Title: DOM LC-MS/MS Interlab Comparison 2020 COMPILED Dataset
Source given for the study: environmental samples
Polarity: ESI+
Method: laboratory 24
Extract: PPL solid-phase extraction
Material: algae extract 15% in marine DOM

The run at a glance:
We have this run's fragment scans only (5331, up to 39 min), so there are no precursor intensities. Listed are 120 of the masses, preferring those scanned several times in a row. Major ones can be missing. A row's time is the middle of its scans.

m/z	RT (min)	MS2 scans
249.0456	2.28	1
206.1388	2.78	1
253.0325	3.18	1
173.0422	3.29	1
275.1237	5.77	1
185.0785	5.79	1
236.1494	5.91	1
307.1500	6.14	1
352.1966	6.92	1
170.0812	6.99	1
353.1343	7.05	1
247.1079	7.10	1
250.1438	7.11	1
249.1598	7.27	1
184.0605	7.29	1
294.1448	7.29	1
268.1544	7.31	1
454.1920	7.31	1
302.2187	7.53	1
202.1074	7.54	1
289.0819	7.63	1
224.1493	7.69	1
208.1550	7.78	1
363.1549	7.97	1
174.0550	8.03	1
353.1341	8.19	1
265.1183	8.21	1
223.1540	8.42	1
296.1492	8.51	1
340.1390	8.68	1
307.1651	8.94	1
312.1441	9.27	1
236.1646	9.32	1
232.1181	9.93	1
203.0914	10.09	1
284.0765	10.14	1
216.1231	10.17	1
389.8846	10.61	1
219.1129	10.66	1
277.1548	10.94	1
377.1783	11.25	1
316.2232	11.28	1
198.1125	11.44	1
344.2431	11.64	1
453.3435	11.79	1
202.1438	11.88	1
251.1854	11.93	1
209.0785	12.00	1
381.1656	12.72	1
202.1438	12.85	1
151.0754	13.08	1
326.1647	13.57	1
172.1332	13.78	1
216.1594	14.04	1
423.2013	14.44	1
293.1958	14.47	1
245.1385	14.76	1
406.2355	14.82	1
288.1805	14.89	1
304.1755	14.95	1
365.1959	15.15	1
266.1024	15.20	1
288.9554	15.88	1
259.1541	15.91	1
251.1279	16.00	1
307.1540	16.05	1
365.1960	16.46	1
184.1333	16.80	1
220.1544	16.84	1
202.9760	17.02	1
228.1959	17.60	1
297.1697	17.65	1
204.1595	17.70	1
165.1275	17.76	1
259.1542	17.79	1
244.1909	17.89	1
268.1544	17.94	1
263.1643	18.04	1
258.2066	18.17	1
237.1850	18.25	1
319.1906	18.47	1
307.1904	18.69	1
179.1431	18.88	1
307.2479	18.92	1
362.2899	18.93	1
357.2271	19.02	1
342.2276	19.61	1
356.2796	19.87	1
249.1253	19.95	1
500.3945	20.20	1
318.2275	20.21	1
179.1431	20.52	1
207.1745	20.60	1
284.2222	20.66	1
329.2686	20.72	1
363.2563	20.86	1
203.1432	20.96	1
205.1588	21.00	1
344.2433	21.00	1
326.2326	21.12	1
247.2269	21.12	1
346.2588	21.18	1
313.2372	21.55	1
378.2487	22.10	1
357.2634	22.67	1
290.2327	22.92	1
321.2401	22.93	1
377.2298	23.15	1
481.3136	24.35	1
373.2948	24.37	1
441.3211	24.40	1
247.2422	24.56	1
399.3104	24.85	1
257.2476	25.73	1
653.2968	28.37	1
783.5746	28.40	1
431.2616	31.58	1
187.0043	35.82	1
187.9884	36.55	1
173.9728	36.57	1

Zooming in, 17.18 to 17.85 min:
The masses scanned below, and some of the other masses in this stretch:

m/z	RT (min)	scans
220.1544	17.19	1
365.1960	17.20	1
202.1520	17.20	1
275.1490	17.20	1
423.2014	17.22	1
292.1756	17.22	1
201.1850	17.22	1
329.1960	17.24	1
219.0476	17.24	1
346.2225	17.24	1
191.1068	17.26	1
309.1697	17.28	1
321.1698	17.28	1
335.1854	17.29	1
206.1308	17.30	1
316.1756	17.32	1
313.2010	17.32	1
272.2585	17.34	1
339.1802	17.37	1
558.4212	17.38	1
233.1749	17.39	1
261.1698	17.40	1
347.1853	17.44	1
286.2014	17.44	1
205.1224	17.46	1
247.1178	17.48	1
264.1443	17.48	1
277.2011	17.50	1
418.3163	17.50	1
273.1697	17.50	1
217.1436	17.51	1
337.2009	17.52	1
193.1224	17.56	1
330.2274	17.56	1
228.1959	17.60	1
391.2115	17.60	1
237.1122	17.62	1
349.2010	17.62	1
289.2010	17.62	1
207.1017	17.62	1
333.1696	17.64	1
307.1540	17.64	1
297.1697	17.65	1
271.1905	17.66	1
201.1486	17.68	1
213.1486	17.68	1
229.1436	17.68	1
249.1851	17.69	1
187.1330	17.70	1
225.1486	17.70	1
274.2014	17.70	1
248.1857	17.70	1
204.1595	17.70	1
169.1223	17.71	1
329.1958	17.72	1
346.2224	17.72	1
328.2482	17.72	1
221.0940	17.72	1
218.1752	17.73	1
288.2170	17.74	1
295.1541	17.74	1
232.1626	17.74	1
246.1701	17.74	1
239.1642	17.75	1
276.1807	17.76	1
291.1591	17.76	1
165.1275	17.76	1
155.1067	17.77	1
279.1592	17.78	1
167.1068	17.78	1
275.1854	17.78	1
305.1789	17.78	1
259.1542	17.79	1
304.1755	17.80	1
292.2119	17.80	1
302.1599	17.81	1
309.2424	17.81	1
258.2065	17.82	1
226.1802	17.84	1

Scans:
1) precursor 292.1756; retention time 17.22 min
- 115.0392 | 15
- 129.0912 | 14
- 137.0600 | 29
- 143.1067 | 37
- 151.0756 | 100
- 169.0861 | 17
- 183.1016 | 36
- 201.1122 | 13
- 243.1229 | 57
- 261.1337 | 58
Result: Best ion formula, uncertain: C13H26NO6+. Another ion of the same compound would help confirm this. (p = 0.76).
Annotated peaks:
115.0392 = C5H7O3+
129.0912 = C7H13O2+
137.0600 = C8H9O2+
143.1067 = C8H15O2+
151.0756 = C9H11O2+
183.1016 = C10H15O3+
201.1122 = C10H17O4+
243.1229 = C12H19O5+
261.1337 = C12H21O6+

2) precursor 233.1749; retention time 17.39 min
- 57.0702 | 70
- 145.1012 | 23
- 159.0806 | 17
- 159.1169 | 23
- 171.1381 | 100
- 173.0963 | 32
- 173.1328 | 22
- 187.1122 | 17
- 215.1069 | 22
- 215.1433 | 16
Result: C12H25O4+; most likely C12H24O4 as [M+H]+. No structure assigned. (p = 0.96).
Annotated peaks:
57.0702 = C4H9+
145.1012 = C11H13+
171.1381 = C10H19O2+

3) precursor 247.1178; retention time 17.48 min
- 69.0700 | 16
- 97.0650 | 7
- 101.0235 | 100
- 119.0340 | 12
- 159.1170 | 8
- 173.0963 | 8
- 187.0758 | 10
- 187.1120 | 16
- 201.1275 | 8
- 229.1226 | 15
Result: C11H19O6+; most likely C11H18O6 as [M+H]+. No structure assigned. (p = 0.91).
Annotated peaks:
69.0700 = C5H9+
97.0650 = C6H9O+
101.0235 = C4H5O3+
119.0340 = C4H7O4+

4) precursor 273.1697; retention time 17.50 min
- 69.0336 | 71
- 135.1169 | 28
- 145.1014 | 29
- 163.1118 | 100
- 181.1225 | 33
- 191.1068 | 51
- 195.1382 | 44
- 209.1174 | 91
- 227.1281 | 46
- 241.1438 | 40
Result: C14H25O5+; most likely C14H24O5 as [M+H]+. No structure assigned. (p = 0.94).
Annotated peaks:
69.0336 = C4H5O+
135.1169 = C10H15+
145.1014 = C11H13+
163.1118 = C11H15O+
181.1225 = C11H17O2+
191.1068 = C12H15O2+
195.1382 = C12H19O2+
209.1174 = C12H17O3+
227.1281 = C12H19O4+
241.1438 = C13H21O4+

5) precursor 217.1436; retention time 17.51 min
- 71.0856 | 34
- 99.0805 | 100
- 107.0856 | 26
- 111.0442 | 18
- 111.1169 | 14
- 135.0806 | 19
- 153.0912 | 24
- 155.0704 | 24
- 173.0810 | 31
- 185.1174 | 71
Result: C11H21O4+; most likely C11H20O4 as [M+H]+. No structure assigned. (p = 0.96).
Annotated peaks:
71.0856 = C5H11+
99.0805 = C6H11O+
107.0856 = C8H11+
111.0442 = C6H7O2+
111.1169 = C8H15+
135.0806 = C9H11O+
153.0912 = C9H13O2+
155.0704 = C8H11O3+
173.0810 = C8H13O4+
185.1174 = C10H17O3+

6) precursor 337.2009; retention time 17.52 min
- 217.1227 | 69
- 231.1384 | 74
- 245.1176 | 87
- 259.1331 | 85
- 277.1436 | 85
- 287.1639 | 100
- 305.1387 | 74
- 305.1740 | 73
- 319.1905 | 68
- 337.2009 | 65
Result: Best ion formula, uncertain: C19H29O5+. (p = 0.72).
Annotated peaks:
217.1227 = C14H17O2+
231.1384 = C15H19O2+
259.1331 = C16H19O3+
277.1436 = C16H21O4+
287.1639 = C18H23O3+
319.1905 = C19H27O4+
337.2009 = C19H29O5+ (precursor)

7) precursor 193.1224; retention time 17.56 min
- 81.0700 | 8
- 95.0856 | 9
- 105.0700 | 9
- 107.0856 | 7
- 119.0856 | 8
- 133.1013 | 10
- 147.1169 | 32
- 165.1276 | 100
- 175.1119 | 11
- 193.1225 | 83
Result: Composition C12H17O2+; not identified further. (p = 1.00).
Annotated peaks:
81.0700 = C6H9+
95.0856 = C7H11+
105.0700 = C8H9+
107.0856 = C8H11+
119.0856 = C9H11+
133.1013 = C10H13+
147.1169 = C11H15+
165.1276 = C11H17O+
175.1119 = C12H15O+
193.1225 = C12H17O2+ (precursor)

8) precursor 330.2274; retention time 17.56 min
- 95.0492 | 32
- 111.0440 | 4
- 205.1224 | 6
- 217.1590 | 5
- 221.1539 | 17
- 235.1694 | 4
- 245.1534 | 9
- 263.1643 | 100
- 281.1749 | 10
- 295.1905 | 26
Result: Composition C17H32NO5+; not identified further. (p = 1.00).
Annotated peaks:
95.0492 = C6H7O+
111.0440 = C6H7O2+
217.1590 = C15H21O+
221.1539 = C14H21O2+
235.1694 = C15H23O2+
245.1534 = C16H21O2+
263.1643 = C16H23O3+
281.1749 = C16H25O4+
295.1905 = C17H27O4+

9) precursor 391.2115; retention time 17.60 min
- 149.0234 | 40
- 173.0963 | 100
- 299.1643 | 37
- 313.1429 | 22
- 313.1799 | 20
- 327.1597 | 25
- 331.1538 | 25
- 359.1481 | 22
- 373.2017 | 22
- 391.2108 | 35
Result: Composition C22H31O6+; not identified further. (p = 1.00).
Annotated peaks:
149.0234 = C8H5O3+
173.0963 = C12H13O+
299.1643 = C19H23O3+
313.1429 = C19H21O4+
313.1799 = C20H25O3+
327.1597 = C20H23O4+
331.1538 = C19H23O5+
373.2017 = C22H29O5+
391.2108 = C22H31O6+ (precursor)

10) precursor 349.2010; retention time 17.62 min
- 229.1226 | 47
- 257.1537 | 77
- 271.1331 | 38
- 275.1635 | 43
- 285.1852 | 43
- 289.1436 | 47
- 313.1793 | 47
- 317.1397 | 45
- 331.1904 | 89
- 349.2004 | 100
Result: C20H29O5+; most likely C20H28O5 as [M+H]+. No structure assigned. (p = 0.81).
Annotated peaks:
229.1226 = C15H17O2+
257.1537 = C17H21O2+
271.1331 = C17H19O3+
275.1635 = C17H23O3+
285.1852 = C19H25O2+
289.1436 = C17H21O4+
313.1793 = C20H25O3+
331.1904 = C20H27O4+
349.2004 = C20H29O5+ (precursor)

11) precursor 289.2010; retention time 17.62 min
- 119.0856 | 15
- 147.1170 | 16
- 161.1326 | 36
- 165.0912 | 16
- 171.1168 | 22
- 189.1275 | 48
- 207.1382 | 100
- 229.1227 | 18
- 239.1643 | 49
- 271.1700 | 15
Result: C15H29O5+; most likely C15H28O5 as [M+H]+. No structure assigned. (p = 0.97).
Annotated peaks:
119.0856 = C9H11+
147.1170 = C11H15+
161.1326 = C12H17+
171.1168 = C13H15+
189.1275 = C13H17O+
207.1382 = C13H19O2+
239.1643 = C14H23O3+

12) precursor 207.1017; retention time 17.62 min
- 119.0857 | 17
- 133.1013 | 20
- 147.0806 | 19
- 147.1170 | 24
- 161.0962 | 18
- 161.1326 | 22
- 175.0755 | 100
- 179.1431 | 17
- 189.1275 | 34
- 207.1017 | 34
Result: Composition C12H15O3+; not identified further. (p = 0.99).
Annotated peaks:
119.0857 = C9H11+
133.1013 = C10H13+
147.0806 = C10H11O+
161.0962 = C11H13O+
175.0755 = C11H11O2+
207.1017 = C12H15O3+ (precursor)

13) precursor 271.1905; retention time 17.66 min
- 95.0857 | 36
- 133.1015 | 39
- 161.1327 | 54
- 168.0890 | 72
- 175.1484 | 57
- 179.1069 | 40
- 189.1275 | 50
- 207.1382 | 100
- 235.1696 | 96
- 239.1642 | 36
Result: Composition C15H27O4+; not identified further. (p = 1.00).
Annotated peaks:
95.0857 = C7H11+
133.1015 = C10H13+
161.1327 = C12H17+
175.1484 = C13H19+
189.1275 = C13H17O+
207.1382 = C13H19O2+
235.1696 = C15H23O2+
239.1642 = C14H23O3+

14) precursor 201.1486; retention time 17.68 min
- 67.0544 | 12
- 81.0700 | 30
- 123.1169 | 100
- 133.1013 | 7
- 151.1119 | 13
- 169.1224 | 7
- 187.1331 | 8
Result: Composition C11H21O3+; not identified further. (p = 1.00).
Annotated peaks:
67.0544 = C5H7+
81.0700 = C6H9+
123.1169 = C9H15+
133.1013 = C10H13+
151.1119 = C10H15O+
169.1224 = C10H17O2+
187.1331 = C10H19O3+

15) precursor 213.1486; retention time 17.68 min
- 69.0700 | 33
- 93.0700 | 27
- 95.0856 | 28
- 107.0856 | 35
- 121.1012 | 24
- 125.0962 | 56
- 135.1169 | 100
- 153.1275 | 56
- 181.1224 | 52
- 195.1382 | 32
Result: Level 3: related to the [M+H]+ ion of Methyl jasmonate, CCC=CCC1C(=O)CCC1CC(=O)OC, with -C (-12.0000 Da). That gives C12H20O3 ([M+H]+). The formula is firmer than the structure.
Annotated peaks:
69.0700 = C5H9+
93.0700 = C7H9+
95.0856 = C7H11+
107.0856 = C8H11+
121.1012 = C9H13+
135.1169 = C10H15+
153.1275 = C10H17O+
181.1224 = C11H17O2+
195.1382 = C12H19O2+

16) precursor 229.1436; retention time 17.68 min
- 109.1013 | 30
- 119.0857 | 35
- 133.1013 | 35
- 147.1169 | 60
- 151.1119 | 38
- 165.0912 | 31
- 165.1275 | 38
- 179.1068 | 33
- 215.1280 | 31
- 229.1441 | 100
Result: Composition C12H21O4+; not identified further. (p = 1.00).
Annotated peaks:
109.1013 = C8H13+
119.0857 = C9H11+
133.1013 = C10H13+
147.1169 = C11H15+
151.1119 = C10H15O+
165.0912 = C10H13O2+
165.1275 = C11H17O+
179.1068 = C11H15O2+
215.1280 = C11H19O4+
229.1441 = C12H21O4+ (precursor)

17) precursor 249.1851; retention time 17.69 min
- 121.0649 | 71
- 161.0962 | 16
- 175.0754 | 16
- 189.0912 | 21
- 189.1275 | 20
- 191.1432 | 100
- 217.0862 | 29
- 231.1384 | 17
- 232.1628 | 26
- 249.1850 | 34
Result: Composition C16H25O2+; not identified further. (p = 0.99).
Annotated peaks:
121.0649 = C8H9O+
161.0962 = C11H13O+
189.1275 = C13H17O+
191.1432 = C13H19O+
249.1850 = C16H25O2+ (precursor)

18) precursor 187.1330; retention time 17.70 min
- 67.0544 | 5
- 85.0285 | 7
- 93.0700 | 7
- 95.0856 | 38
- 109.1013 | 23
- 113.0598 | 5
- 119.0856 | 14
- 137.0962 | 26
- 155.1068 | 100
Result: Composition C10H19O3+; not identified further. May be an in-source fragment. (p = 1.00).
Annotated peaks:
67.0544 = C5H7+
85.0285 = C4H5O2+
93.0700 = C7H9+
95.0856 = C7H11+
109.1013 = C8H13+
113.0598 = C6H9O2+
119.0856 = C9H11+
137.0962 = C9H13O+
155.1068 = C9H15O2+

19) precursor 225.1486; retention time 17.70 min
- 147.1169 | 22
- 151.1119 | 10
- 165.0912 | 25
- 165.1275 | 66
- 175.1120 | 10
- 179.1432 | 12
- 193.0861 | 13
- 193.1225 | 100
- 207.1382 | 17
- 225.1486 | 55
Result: Composition C13H21O3+; not identified further. (p = 1.00).
Annotated peaks:
147.1169 = C11H15+
151.1119 = C10H15O+
165.0912 = C10H13O2+
165.1275 = C11H17O+
175.1120 = C12H15O+
179.1432 = C12H19O+
193.1225 = C12H17O2+
207.1382 = C13H19O2+
225.1486 = C13H21O3+ (precursor)

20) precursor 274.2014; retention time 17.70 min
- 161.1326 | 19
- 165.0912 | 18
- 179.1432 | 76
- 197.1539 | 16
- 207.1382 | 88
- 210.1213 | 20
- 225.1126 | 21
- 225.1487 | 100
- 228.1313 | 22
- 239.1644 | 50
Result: C14H28NO4+; most likely C14H24O4 as [M+NH4]+. No structure assigned. (p = 0.95).
Annotated peaks:
161.1326 = C12H17+
179.1432 = C12H19O+
197.1539 = C12H21O2+
207.1382 = C13H19O2+
225.1487 = C13H21O3+
239.1644 = C14H23O3+

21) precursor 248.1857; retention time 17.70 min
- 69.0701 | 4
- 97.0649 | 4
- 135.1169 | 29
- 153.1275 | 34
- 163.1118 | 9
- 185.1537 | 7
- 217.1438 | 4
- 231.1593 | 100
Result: C12H26NO4+; most likely C12H22O4 as [M+NH4]+. No structure assigned. (p = 0.99).
Annotated peaks:
69.0701 = C5H9+
97.0649 = C6H9O+
135.1169 = C10H15+
153.1275 = C10H17O+
163.1118 = C11H15O+
185.1537 = C11H21O2+
217.1438 = C11H21O4+
231.1593 = C12H23O4+

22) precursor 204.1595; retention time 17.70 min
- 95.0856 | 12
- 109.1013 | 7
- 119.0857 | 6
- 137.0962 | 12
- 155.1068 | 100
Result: Composition C10H22NO3+; not identified further. (p = 1.00).
Annotated peaks:
95.0856 = C7H11+
109.1013 = C8H13+
119.0857 = C9H11+
137.0962 = C9H13O+
155.1068 = C9H15O2+

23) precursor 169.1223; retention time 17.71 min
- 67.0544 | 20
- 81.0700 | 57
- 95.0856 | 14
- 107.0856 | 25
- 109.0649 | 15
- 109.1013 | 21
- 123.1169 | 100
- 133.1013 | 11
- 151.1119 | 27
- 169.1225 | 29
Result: Composition C10H17O2+; not identified further. May be an in-source fragment. (p = 1.00).
Annotated peaks:
67.0544 = C5H7+
81.0700 = C6H9+
95.0856 = C7H11+
107.0856 = C8H11+
109.0649 = C7H9O+
109.1013 = C8H13+
123.1169 = C9H15+
133.1013 = C10H13+
151.1119 = C10H15O+
169.1225 = C10H17O2+ (precursor)

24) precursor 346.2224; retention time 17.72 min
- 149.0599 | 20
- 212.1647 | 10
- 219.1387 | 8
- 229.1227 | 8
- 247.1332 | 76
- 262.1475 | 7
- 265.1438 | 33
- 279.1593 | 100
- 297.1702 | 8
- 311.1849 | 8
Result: C17H32NO6+; most likely C17H28O6 as [M+NH4]+. No structure assigned. (p = 0.98).
Annotated peaks:
149.0599 = C9H9O2+
212.1647 = C12H22NO2+
219.1387 = C14H19O2+
229.1227 = C15H17O2+
247.1332 = C15H19O3+
265.1438 = C15H21O4+
279.1593 = C16H23O4+
297.1702 = C16H25O5+
311.1849 = C17H27O5+

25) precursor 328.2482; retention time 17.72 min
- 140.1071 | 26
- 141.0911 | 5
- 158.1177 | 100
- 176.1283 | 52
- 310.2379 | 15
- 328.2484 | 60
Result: Level 3: C18H33NO4 | [M+H]+ | CC(C)CC1NC(=O)CCCCCCCC(C)OC(=O)CC1O or isomer.
Annotated peaks:
140.1071 = C8H14NO+
158.1177 = C8H16NO2+
176.1283 = C8H18NO3+
310.2379 = C18H32NO3+
328.2484 = C18H34NO4+ (precursor)

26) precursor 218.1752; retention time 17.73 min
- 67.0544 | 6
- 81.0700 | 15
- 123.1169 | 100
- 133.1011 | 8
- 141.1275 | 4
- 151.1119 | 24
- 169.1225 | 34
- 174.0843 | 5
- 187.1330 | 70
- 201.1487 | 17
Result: Composition C11H24NO3+; not identified further. (p = 1.00).
Annotated peaks:
67.0544 = C5H7+
81.0700 = C6H9+
123.1169 = C9H15+
133.1011 = C10H13+
141.1275 = C9H17O+
151.1119 = C10H15O+
169.1225 = C10H17O2+
187.1330 = C10H19O3+
201.1487 = C11H21O3+

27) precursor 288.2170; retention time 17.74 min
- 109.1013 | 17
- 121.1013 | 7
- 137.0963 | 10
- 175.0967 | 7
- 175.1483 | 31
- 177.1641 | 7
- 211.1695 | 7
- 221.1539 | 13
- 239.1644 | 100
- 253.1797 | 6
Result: Composition C15H30NO4+; not identified further. (p = 1.00).
Annotated peaks:
109.1013 = C8H13+
121.1013 = C9H13+
137.0963 = C9H13O+
175.0967 = C8H15O4+
175.1483 = C13H19+
177.1641 = C13H21+
211.1695 = C13H23O2+
221.1539 = C14H21O2+
239.1644 = C14H23O3+
253.1797 = C15H25O3+

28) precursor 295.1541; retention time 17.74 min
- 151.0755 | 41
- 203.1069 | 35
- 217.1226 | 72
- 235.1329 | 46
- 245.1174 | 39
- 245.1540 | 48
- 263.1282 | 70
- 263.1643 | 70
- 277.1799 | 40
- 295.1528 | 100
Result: Composition C16H23O5+; not identified further. (p = 1.00).
Annotated peaks:
151.0755 = C9H11O2+
203.1069 = C13H15O2+
217.1226 = C14H17O2+
235.1329 = C14H19O3+
245.1174 = C15H17O3+
263.1282 = C15H19O4+
295.1528 = C16H23O5+ (precursor)

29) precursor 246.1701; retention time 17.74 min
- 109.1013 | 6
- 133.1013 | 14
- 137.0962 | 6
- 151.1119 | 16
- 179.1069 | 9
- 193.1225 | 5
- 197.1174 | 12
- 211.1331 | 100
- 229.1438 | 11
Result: C12H24NO4+; most likely C12H20O4 as [M+NH4]+. No structure assigned. (p = 0.98).
Annotated peaks:
109.1013 = C8H13+
133.1013 = C10H13+
137.0962 = C9H13O+
151.1119 = C10H15O+
179.1069 = C11H15O2+
193.1225 = C12H17O2+
197.1174 = C11H17O3+
211.1331 = C12H19O3+
229.1438 = C12H21O4+

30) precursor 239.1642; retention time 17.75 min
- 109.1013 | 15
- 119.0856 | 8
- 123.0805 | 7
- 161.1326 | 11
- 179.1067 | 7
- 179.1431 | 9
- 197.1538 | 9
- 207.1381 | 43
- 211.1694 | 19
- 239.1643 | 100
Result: Composition C14H23O3+; not identified further. (p = 1.00).
Annotated peaks:
109.1013 = C8H13+
119.0856 = C9H11+
123.0805 = C8H11O+
161.1326 = C12H17+
179.1067 = C11H15O2+
179.1431 = C12H19O+
197.1538 = C12H21O2+
207.1381 = C13H19O2+
211.1694 = C13H23O2+
239.1643 = C14H23O3+ (precursor)

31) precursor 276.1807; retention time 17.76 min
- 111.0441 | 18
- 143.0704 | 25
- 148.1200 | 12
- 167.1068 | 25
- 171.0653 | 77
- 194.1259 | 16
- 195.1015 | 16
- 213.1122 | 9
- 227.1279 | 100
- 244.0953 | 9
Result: C13H26NO5+; most likely C13H22O5 as [M+NH4]+. No structure assigned. (p = 0.99).
Annotated peaks:
111.0441 = C6H7O2+
143.0704 = C7H11O3+
167.1068 = C10H15O2+
195.1015 = C11H15O3+
213.1122 = C11H17O4+
227.1279 = C12H19O4+

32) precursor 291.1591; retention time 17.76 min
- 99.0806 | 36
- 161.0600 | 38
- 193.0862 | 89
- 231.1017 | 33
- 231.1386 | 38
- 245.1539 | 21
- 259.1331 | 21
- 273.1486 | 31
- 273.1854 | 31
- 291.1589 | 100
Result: Composition C17H23O4+; not identified further. (p = 1.00).
Annotated peaks:
99.0806 = C6H11O+
161.0600 = C10H9O2+
193.0862 = C11H13O3+
231.1017 = C14H15O3+
231.1386 = C15H19O2+
245.1539 = C16H21O2+
259.1331 = C16H19O3+
273.1486 = C17H21O3+
291.1589 = C17H23O4+ (precursor)

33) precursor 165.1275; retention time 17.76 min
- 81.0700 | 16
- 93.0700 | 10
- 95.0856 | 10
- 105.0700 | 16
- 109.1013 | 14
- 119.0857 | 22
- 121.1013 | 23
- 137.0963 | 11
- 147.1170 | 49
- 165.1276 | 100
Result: Composition C11H17O+; not identified further. (p = 1.00).
Annotated peaks:
81.0700 = C6H9+
93.0700 = C7H9+
95.0856 = C7H11+
105.0700 = C8H9+
109.1013 = C8H13+
119.0857 = C9H11+
121.1013 = C9H13+
137.0963 = C9H13O+
147.1170 = C11H15+
165.1276 = C11H17O+ (precursor)

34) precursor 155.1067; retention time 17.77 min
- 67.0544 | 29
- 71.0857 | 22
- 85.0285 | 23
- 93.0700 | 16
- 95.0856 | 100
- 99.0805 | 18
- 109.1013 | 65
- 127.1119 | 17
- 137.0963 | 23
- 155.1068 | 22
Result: Composition C9H15O2+; not identified further. (p = 1.00).
Annotated peaks:
67.0544 = C5H7+
71.0857 = C5H11+
85.0285 = C4H5O2+
93.0700 = C7H9+
95.0856 = C7H11+
99.0805 = C6H11O+
109.1013 = C8H13+
127.1119 = C8H15O+
137.0963 = C9H13O+
155.1068 = C9H15O2+ (precursor)

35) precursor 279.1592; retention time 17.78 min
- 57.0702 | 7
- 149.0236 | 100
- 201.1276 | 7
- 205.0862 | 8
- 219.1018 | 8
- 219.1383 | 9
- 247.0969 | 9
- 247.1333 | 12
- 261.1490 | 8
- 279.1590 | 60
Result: Composition C16H23O4+; not identified further. (p = 1.00).
Annotated peaks:
57.0702 = C4H9+
149.0236 = C8H5O3+
201.1276 = C14H17O+
205.0862 = C12H13O3+
219.1018 = C13H15O3+
219.1383 = C14H19O2+
247.1333 = C15H19O3+
261.1490 = C16H21O3+
279.1590 = C16H23O4+ (precursor)

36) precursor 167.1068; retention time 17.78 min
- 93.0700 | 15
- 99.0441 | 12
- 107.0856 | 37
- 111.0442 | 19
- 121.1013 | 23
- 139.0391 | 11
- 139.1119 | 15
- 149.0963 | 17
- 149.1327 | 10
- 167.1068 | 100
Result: Composition C10H15O2+; not identified further. (p = 1.00).
Annotated peaks:
93.0700 = C7H9+
99.0441 = C5H7O2+
107.0856 = C8H11+
111.0442 = C6H7O2+
121.1013 = C9H13+
139.1119 = C9H15O+
149.0963 = C10H13O+
167.1068 = C10H15O2+ (precursor)

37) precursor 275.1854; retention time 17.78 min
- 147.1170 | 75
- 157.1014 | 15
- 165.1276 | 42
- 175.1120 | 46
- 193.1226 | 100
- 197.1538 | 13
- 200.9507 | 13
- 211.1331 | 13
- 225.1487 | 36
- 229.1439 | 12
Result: C14H27O5+; most likely C14H26O5 as [M+H]+. No structure assigned. (p = 1.00).
Annotated peaks:
147.1170 = C11H15+
157.1014 = C12H13+
165.1276 = C11H17O+
175.1120 = C12H15O+
193.1226 = C12H17O2+
197.1538 = C12H21O2+
211.1331 = C12H19O3+
225.1487 = C13H21O3+
229.1439 = C12H21O4+
Candidates for C14H26O5 [M+H]+, with the chance of each:
dimethyl 3-hydroxydodecanedioate, COC(=O)CCCCCCCCC(O)CC(=O)OC 18%
none of these 82%

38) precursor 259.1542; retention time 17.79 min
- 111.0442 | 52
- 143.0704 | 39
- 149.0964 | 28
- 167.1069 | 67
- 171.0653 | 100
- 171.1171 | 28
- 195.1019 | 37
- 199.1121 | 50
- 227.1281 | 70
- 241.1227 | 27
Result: Appears at about the same time as scan 31, and the two masses fit one molecule, C13H22O5, as [M+NH4]+ there and [M+H]+ here. So this ion is probably C13H23O5+.
Annotated peaks:
111.0442 = C6H7O2+
143.0704 = C7H11O3+
149.0964 = C10H13O+
167.1069 = C10H15O2+
171.0653 = C8H11O4+
195.1019 = C11H15O3+
227.1281 = C12H19O4+

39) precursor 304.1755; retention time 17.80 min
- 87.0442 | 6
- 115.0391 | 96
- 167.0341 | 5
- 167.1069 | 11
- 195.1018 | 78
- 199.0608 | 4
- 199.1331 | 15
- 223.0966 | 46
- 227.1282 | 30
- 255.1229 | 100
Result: Composition C14H26NO6+; not identified further. (p = 1.00).
Annotated peaks:
87.0442 = C4H7O2+
115.0391 = C5H7O3+
167.0341 = C8H7O4+
167.1069 = C10H15O2+
195.1018 = C11H15O3+
199.1331 = C11H19O3+
223.0966 = C12H15O4+
227.1282 = C12H19O4+
255.1229 = C13H19O5+

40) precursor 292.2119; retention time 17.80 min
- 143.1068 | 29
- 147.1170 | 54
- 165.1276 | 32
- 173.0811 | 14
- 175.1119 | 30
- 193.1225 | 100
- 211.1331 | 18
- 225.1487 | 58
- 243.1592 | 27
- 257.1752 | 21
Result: Comes out with scan 37, and together they fit one molecule, C14H26O5, as [M+H]+ there and [M+NH4]+ here. So this ion is probably C14H30NO5+.
Annotated peaks:
143.1068 = C8H15O2+
147.1170 = C11H15+
165.1276 = C11H17O+
175.1119 = C12H15O+
193.1225 = C12H17O2+
211.1331 = C12H19O3+
225.1487 = C13H21O3+
243.1592 = C13H23O4+
257.1752 = C14H25O4+

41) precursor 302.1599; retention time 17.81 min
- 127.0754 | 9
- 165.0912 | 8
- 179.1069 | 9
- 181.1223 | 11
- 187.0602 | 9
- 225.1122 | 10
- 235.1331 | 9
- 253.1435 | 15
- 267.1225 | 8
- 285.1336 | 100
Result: C14H24NO6+; most likely C14H20O6 as [M+NH4]+. No structure assigned. (p = 0.93).
Annotated peaks:
127.0754 = C7H11O2+
165.0912 = C10H13O2+
179.1069 = C11H15O2+
181.1223 = C11H17O2+
187.0602 = C8H11O5+
225.1122 = C12H17O4+
267.1225 = C14H19O5+
285.1336 = C14H21O6+

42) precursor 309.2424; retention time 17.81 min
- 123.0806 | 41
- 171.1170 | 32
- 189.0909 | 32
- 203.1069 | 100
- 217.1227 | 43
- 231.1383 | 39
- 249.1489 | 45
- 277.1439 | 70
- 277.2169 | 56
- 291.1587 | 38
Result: Composition C19H33O3+; not identified further. This scan alone may not settle the call. Much of the strong signal is not assigned to this ion.

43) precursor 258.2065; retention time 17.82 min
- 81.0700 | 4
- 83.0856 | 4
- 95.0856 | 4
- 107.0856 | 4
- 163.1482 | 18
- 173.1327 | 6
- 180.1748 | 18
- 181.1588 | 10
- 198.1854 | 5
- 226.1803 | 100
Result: Composition C14H28NO3+; not identified further. (p = 1.00). Likely class: Fatty Acyls.
Annotated peaks:
81.0700 = C6H9+
83.0856 = C6H11+
95.0856 = C7H11+
107.0856 = C8H11+
163.1482 = C12H19+
173.1327 = C13H17+
180.1748 = C12H22N+
181.1588 = C12H21O+
198.1854 = C12H24NO+
226.1803 = C13H24NO2+

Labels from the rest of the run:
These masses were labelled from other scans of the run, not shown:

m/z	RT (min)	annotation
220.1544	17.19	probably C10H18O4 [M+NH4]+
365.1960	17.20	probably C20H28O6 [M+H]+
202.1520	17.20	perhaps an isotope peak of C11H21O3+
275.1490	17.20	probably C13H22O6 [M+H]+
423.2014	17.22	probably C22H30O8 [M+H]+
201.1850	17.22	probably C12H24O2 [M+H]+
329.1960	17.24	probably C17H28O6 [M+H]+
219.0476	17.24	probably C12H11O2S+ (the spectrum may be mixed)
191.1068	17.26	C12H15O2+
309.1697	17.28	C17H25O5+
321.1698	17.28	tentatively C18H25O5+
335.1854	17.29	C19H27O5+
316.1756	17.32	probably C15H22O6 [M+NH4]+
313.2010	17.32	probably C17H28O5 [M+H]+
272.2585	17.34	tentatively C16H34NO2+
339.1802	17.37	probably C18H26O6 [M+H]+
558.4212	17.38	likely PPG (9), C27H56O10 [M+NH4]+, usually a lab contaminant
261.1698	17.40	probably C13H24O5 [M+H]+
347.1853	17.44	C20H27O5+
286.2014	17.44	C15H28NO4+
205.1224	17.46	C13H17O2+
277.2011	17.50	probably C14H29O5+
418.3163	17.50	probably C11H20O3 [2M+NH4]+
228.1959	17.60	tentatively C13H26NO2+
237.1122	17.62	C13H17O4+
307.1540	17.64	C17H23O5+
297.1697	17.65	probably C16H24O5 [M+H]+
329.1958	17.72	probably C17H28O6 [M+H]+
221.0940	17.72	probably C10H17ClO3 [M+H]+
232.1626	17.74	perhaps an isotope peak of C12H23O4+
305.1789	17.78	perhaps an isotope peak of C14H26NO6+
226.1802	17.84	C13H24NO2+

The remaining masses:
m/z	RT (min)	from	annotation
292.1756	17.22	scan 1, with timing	probably [M+NH4]+ of the molecule that gives 275.1490 (C13H22O6)
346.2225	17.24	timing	probably [M+NH4]+ of the molecule that gives 329.1960 (C17H28O6)
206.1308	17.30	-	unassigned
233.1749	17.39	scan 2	probably C12H24O4 [M+H]+
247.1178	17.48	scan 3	probably C11H18O6 [M+H]+
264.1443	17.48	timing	probably [M+NH4]+ of the molecule that gives 247.1178 (C11H18O6)
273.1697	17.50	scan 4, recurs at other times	probably C14H24O5 [M+H]+ (perhaps background, or a peak's tail)
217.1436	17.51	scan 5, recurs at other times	probably C11H20O4 [M+H]+ (perhaps background, or a peak's tail)
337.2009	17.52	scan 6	tentatively C19H29O5+
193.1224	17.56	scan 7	C12H17O2+
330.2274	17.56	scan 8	C17H32NO5+
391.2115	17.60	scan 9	C22H31O6+
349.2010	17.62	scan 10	probably C20H28O5 [M+H]+
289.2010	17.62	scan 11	probably C15H28O5 [M+H]+
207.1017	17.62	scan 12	C12H15O3+
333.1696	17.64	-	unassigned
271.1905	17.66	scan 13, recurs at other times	C15H27O4+ (perhaps background, or a peak's tail)
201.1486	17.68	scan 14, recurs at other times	C11H21O3+ (perhaps background, or a peak's tail)
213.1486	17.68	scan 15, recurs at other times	probably C12H20O3 [M+H]+ (perhaps background, or a peak's tail)
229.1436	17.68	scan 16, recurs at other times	C12H21O4+ (perhaps background, or a peak's tail)
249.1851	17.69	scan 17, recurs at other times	C16H25O2+ (perhaps background, or a peak's tail)
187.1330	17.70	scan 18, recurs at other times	C10H19O3+ (perhaps background, or a peak's tail)
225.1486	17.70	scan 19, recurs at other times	C13H21O3+ (perhaps background, or a peak's tail)
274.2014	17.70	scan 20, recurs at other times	probably C14H24O4 [M+NH4]+ (perhaps background, or a peak's tail)
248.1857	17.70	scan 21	probably C12H22O4 [M+NH4]+
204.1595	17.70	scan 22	C10H22NO3+
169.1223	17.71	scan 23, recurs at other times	C10H17O2+ (perhaps background, or a peak's tail)
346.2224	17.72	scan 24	probably C17H28O6 [M+NH4]+
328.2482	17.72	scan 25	tentatively CC(C)CC1NC(=O)CCCCCCCC(C)OC(=O)CC1O or an isomer, C18H33NO4 [M+H]+
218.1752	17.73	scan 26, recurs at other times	C11H24NO3+ (perhaps background, or a peak's tail)
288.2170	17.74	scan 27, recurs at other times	C15H30NO4+ (perhaps background, or a peak's tail)
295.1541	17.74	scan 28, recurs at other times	C16H23O5+ (perhaps background, or a peak's tail)
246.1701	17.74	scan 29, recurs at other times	probably C12H20O4 [M+NH4]+ (perhaps background, or a peak's tail)
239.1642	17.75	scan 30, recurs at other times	C14H23O3+ (perhaps background, or a peak's tail)
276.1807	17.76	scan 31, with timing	probably [M+NH4]+ of the molecule that gives 259.1542 (C13H22O5)
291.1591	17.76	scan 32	C17H23O4+
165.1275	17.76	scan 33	C11H17O+
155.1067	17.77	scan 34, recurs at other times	C9H15O2+ (perhaps background, or a peak's tail)
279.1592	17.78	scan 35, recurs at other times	C16H23O4+ (perhaps background, or a peak's tail)
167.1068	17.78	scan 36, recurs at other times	C10H15O2+ (perhaps background, or a peak's tail)
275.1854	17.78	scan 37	probably C14H26O5 [M+H]+
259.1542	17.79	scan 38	probably C13H22O5 [M+H]+
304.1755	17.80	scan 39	C14H26NO6+
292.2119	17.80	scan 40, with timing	probably [M+NH4]+ of the molecule that gives 275.1854 (C14H26O5)
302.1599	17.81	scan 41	probably C14H20O6 [M+NH4]+
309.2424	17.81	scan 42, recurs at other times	probably C19H33O3+ (the spectrum may be mixed) (perhaps background, or a peak's tail)
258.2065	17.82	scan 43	C14H28NO3+

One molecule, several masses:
- At 17.20 min, 2 masses probably come from one molecule, C13H22O6: 275.1490 [M+H]+ and 292.1756 [M+NH4]+.
- At 17.24 min, 2 masses probably come from one molecule, C17H28O6: 329.1960 [M+H]+ and 346.2225 [M+NH4]+.
- At 17.48 min, 2 masses probably come from one molecule, C11H18O6: 247.1178 [M+H]+ and 264.1443 [M+NH4]+.
- At 17.78 min, 2 masses probably come from one molecule, C14H26O5: 275.1854 [M+H]+ and 292.2119 [M+NH4]+.
- At 17.79 min, 2 masses probably come from one molecule, C13H22O5: 259.1542 [M+H]+ and 276.1807 [M+NH4]+.